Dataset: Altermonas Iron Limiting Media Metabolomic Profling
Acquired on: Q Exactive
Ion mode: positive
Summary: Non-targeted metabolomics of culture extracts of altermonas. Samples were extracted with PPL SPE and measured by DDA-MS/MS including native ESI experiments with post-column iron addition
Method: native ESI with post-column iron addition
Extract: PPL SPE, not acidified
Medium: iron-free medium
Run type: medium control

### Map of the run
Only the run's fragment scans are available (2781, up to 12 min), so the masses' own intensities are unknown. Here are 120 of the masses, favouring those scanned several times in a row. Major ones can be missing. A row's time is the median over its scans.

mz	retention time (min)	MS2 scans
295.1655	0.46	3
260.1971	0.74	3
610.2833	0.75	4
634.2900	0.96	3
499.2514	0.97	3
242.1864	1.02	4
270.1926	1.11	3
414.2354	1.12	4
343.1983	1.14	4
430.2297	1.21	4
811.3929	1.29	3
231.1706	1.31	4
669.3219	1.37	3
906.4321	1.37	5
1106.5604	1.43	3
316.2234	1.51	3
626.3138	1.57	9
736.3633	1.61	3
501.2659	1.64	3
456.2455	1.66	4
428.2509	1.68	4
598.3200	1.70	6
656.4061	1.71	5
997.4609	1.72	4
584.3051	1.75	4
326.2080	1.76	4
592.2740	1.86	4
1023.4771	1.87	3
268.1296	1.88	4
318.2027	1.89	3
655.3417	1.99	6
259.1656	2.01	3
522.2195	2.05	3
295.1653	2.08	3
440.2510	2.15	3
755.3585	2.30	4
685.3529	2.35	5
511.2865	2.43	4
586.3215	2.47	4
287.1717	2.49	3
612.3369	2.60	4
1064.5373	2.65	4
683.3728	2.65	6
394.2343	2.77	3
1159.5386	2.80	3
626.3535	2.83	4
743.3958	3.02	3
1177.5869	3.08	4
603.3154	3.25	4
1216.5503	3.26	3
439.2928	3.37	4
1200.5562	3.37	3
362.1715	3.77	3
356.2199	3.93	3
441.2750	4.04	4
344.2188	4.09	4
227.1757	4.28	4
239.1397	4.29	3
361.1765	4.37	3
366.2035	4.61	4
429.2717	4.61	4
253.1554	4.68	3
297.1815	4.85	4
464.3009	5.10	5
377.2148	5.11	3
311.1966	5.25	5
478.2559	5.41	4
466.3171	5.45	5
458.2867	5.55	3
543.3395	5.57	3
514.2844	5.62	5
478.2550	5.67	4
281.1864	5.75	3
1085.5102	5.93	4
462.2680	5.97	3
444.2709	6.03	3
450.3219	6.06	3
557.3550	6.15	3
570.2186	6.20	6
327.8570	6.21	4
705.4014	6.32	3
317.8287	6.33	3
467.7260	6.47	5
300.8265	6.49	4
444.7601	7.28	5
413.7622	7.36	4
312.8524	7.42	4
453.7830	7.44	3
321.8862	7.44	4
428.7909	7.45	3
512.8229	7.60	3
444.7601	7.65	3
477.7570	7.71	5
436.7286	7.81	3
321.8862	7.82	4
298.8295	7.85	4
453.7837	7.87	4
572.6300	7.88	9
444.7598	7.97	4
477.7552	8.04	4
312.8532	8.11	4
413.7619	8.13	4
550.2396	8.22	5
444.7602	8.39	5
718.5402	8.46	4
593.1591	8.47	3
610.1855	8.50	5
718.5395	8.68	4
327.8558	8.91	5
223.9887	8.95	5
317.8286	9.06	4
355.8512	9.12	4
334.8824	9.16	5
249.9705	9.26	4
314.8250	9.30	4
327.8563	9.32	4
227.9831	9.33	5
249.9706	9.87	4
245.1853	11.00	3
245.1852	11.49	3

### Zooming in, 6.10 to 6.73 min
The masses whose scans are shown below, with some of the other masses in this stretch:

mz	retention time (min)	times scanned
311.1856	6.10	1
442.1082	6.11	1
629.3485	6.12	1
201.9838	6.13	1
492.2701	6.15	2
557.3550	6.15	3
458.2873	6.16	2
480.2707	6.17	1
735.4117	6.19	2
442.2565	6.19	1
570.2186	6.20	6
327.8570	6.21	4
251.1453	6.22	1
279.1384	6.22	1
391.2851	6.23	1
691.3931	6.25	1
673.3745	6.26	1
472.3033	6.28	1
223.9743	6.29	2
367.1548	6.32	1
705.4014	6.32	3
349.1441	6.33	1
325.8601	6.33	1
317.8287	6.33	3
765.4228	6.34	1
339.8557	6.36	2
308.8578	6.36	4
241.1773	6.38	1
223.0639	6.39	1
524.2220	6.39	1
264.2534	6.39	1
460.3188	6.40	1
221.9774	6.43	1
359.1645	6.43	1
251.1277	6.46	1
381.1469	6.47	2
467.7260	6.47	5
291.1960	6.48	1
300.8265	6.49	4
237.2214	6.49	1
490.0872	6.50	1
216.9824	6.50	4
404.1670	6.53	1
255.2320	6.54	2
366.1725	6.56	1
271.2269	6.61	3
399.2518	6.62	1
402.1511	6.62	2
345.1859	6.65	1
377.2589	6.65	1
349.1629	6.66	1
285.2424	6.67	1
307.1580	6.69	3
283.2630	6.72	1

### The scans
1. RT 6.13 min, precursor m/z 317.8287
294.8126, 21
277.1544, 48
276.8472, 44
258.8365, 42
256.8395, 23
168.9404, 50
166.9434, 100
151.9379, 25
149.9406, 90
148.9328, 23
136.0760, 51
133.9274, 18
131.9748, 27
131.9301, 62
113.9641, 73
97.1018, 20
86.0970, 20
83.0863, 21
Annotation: Reads as inorganic or metal-containing ion. Confidence 0.80.

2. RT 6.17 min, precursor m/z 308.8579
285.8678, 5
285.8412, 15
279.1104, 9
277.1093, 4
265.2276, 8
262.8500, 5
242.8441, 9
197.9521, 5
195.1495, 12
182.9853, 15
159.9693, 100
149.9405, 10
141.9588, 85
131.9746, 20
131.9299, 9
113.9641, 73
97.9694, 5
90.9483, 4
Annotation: Reads as inorganic or metal-containing ion. Confidence 0.80.

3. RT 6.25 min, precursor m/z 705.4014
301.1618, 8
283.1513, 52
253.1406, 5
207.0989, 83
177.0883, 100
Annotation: Tentative formulas, best first: C33H62NaO14+, score 0.19. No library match.

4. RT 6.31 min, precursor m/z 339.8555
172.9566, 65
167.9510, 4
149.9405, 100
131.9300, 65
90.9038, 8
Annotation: Reads as inorganic or metal-containing ion. Confidence 0.80.

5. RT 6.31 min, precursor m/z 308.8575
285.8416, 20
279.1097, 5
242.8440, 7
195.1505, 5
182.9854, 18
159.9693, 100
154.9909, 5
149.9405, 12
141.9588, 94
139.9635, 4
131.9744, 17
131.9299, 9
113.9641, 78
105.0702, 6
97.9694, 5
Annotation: Reads as inorganic or metal-containing ion. Confidence 0.80.

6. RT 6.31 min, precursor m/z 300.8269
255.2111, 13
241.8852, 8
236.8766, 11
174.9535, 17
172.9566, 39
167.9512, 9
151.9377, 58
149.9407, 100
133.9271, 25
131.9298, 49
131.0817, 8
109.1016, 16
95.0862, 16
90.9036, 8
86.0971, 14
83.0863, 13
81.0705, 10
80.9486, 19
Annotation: Reads as inorganic or metal-containing ion. Confidence 0.80.

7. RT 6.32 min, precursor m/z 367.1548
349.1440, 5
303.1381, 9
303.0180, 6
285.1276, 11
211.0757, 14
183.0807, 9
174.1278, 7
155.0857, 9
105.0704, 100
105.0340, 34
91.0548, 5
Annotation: Ion formula probably C22H23O5+. Confidence 0.56.
Peak assignments:
  91.0548 C7H7+
  105.0340 C7H5O+
  105.0704 C8H9+
  155.0857 C12H11+
  183.0807 C13H11O+
  211.0757 C14H11O2+
  285.1276 C21H17O+
  303.1381 C21H19O2+
  349.1440 C22H21O4+

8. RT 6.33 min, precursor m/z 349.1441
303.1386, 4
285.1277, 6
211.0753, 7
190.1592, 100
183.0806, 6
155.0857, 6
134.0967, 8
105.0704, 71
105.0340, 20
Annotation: Ion formula C22H21O4+; adduct and structure open. Much of the strong signal is not assigned to this ion.

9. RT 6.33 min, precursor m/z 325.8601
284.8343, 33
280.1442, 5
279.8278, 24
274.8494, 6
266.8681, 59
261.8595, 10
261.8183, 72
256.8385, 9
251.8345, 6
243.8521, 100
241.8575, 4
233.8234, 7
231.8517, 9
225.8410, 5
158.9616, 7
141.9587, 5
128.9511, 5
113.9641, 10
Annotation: Reads as inorganic or metal-containing ion. Confidence 0.80.

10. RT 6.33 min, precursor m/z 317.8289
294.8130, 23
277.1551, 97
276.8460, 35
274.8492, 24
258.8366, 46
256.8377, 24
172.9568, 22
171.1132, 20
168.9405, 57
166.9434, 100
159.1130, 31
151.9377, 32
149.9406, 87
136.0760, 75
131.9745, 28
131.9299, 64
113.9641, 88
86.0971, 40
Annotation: Reads as inorganic or metal-containing ion. Confidence 0.80.

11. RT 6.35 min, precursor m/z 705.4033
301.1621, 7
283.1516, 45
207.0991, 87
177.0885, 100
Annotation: Tentative formulas, best first: C33H62NaO14+, score 0.28. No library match.

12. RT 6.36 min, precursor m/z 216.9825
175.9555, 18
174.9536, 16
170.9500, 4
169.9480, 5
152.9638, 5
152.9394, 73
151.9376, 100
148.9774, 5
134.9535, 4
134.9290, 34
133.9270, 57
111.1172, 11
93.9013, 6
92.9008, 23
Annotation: Reads as inorganic or metal-containing ion. Confidence 0.80.

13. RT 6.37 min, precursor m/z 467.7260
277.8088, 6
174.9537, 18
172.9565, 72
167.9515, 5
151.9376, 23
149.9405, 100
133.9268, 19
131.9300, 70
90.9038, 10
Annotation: Reads as inorganic or metal-containing ion. Confidence 0.80.

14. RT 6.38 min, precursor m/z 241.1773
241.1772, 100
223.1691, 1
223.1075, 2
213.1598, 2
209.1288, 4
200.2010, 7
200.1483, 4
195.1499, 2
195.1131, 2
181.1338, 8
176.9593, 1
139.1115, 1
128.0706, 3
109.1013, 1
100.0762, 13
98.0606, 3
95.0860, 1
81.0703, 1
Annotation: Ion formula probably C12H26NaO3+. Another ion of the same compound would help confirm this.

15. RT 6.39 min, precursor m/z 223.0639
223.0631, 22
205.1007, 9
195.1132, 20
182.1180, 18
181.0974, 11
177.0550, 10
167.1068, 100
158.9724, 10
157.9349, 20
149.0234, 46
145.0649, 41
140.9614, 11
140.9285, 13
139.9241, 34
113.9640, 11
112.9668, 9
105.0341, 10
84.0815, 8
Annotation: By mass alone: 84.0815 C5H10N+. No formula scored well. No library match.

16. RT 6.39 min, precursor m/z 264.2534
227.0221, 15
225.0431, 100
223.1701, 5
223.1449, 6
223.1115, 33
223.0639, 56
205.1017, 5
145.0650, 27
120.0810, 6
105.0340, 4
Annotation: Reads as siloxane background ion. Confidence 0.95.

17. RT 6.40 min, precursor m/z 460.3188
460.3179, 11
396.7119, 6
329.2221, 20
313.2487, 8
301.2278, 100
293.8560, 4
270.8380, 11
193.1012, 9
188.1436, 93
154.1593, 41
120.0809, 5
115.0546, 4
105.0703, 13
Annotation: Ion formula C26H42N3O4+; adduct and structure open. Confidence 0.99. Likely class: Carboxylic acids and derivatives.
Peak assignments:
  105.0703 C8H9+
  115.0546 C9H7+
  120.0809 C8H10N+
  154.1593 C10H20N+
  188.1436 C13H18N+
  193.1012 C15H13+
  301.2278 C19H29N2O+
  313.2487 C17H33N2O3+
  329.2221 C20H29N2O2+
  460.3179 C26H42N3O4+ precursor

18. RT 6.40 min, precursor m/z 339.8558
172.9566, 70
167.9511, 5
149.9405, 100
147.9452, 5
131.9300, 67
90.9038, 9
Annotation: Reads as inorganic or metal-containing ion. Confidence 0.80.

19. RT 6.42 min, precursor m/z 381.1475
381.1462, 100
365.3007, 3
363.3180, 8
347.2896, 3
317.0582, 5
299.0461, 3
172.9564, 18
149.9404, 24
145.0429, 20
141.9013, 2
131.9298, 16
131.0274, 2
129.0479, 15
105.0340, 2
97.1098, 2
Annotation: Ion formula C24H22NaO3+; adduct and structure open. Another ion of the same compound would help confirm this.

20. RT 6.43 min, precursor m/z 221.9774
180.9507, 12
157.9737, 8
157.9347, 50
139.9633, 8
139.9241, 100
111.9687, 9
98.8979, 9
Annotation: Reads as inorganic or metal-containing ion. Confidence 0.80.

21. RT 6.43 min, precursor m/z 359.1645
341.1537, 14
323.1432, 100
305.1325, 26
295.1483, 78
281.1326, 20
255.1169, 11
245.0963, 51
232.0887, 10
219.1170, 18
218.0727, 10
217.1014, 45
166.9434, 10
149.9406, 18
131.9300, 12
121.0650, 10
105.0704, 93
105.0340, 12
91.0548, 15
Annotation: C24H23O3+; most likely C24H22O3 as [M+H]+. No structure assigned. Confidence 0.95.
Peak assignments:
  91.0548 C7H7+
  105.0340 C7H5O+
  105.0704 C8H9+
  121.0650 C8H9O+
  217.1014 C17H13+
  219.1170 C17H15+
  245.0963 C18H13O+
  255.1169 C20H15+
  281.1326 C22H17+
  295.1483 C23H19+
  305.1325 C24H17+
  323.1432 C24H19O+
  341.1537 C24H21O2+

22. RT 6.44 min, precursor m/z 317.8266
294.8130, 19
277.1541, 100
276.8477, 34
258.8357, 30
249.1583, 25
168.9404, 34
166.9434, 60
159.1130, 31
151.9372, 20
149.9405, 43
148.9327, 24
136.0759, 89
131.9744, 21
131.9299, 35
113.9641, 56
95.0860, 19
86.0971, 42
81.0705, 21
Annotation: Reads as inorganic or metal-containing ion. Confidence 0.80.

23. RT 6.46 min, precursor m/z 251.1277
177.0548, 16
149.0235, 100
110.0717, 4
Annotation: C14H19O4+; most likely C14H18O4 as [M+H]+. No structure assigned. Confidence 0.93.
Peak assignments:
  149.0235 C8H5O3+
  177.0548 C10H9O3+
Chance of each structure for C14H18O4 [M+H]+:
  Dipropyl phthalate, CCCOC(=O)c1ccccc1C(=O)OCCC, p=7%
  Diisopropyl phthalate, CC(C)OC(=O)c1ccccc1C(=O)OC(C)C, p=6%
  2-O-butyl 1-O-ethyl benzene-1,2-dicarboxylate, CCCCOC(=O)c1ccccc1C(=O)OCC, p=3%
  something else, p=84%

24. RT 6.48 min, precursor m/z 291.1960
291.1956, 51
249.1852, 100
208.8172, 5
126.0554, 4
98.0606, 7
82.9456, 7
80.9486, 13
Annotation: Ion formula probably C18H27O3+. Another ion of the same compound would help confirm this. Confidence 0.68.
Peak assignments:
  249.1852 C16H25O2+
  291.1956 C18H27O3+ precursor

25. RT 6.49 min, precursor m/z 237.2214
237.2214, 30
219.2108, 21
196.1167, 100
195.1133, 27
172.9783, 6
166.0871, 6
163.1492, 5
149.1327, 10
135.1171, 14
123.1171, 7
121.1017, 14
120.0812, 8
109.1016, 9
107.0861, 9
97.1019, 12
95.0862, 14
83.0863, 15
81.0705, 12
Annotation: Ion formula C16H29O+; adduct and structure open.

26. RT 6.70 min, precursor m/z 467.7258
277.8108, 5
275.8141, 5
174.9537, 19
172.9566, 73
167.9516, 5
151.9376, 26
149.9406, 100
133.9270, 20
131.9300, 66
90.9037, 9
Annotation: Reads as inorganic or metal-containing ion. Confidence 0.80.

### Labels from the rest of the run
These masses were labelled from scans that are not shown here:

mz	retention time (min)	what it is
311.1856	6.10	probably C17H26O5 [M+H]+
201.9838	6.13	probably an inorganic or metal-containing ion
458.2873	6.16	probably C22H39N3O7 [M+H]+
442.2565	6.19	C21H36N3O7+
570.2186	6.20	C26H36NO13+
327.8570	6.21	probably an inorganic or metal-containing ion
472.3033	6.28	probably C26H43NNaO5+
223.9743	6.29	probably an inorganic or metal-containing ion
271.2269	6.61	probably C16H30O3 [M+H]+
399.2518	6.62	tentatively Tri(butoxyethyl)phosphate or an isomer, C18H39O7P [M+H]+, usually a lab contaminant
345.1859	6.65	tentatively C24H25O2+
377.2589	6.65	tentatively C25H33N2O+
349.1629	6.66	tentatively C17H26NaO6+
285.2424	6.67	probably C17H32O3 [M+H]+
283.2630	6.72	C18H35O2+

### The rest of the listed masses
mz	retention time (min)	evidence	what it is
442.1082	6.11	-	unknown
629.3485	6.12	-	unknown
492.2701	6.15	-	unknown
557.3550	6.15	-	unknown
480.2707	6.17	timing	probably [M+Na]+ of the molecule that gives 458.2873 (C22H39N3O7)
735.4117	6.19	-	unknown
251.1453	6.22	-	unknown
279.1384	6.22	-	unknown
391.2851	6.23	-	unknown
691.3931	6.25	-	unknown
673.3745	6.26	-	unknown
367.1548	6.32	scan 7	tentatively C22H23O5+
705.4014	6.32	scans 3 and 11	unknown
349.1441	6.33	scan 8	probably C22H21O4+ (the spectrum may be mixed)
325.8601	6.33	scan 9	probably an inorganic or metal-containing ion
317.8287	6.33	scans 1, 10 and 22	probably an inorganic or metal-containing ion
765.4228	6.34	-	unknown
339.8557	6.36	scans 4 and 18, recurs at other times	probably an inorganic or metal-containing ion (perhaps background, or a peak's tail)
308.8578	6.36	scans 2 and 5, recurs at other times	probably an inorganic or metal-containing ion (perhaps background, or a peak's tail)
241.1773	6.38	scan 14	tentatively C12H26NaO3+
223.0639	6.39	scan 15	unknown
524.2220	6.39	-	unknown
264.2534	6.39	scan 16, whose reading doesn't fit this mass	unknown
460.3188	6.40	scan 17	C26H42N3O4+
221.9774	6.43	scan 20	probably an inorganic or metal-containing ion
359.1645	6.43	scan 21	probably C24H22O3 [M+H]+
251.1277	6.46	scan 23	probably C14H18O4 [M+H]+
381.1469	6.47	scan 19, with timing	probably [M+Na]+ of the molecule that gives 359.1645 (C24H22O3)
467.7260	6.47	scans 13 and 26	probably an inorganic or metal-containing ion
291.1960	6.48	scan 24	tentatively C18H27O3+
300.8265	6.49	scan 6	probably an inorganic or metal-containing ion
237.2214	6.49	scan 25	probably C16H29O+
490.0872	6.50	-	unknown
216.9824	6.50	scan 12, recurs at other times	probably an inorganic or metal-containing ion (perhaps background, or a peak's tail)
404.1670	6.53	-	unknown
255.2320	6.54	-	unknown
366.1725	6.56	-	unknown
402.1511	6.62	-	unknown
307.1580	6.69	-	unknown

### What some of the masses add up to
- At 6.16 min, 2 masses probably come from one molecule, C22H39N3O7: 458.2873 [M+H]+ and 480.2707 [M+Na]+.
- At 6.43 min, 2 masses probably come from one molecule, C24H22O3: 359.1645 [M+H]+ and 381.1469 [M+Na]+.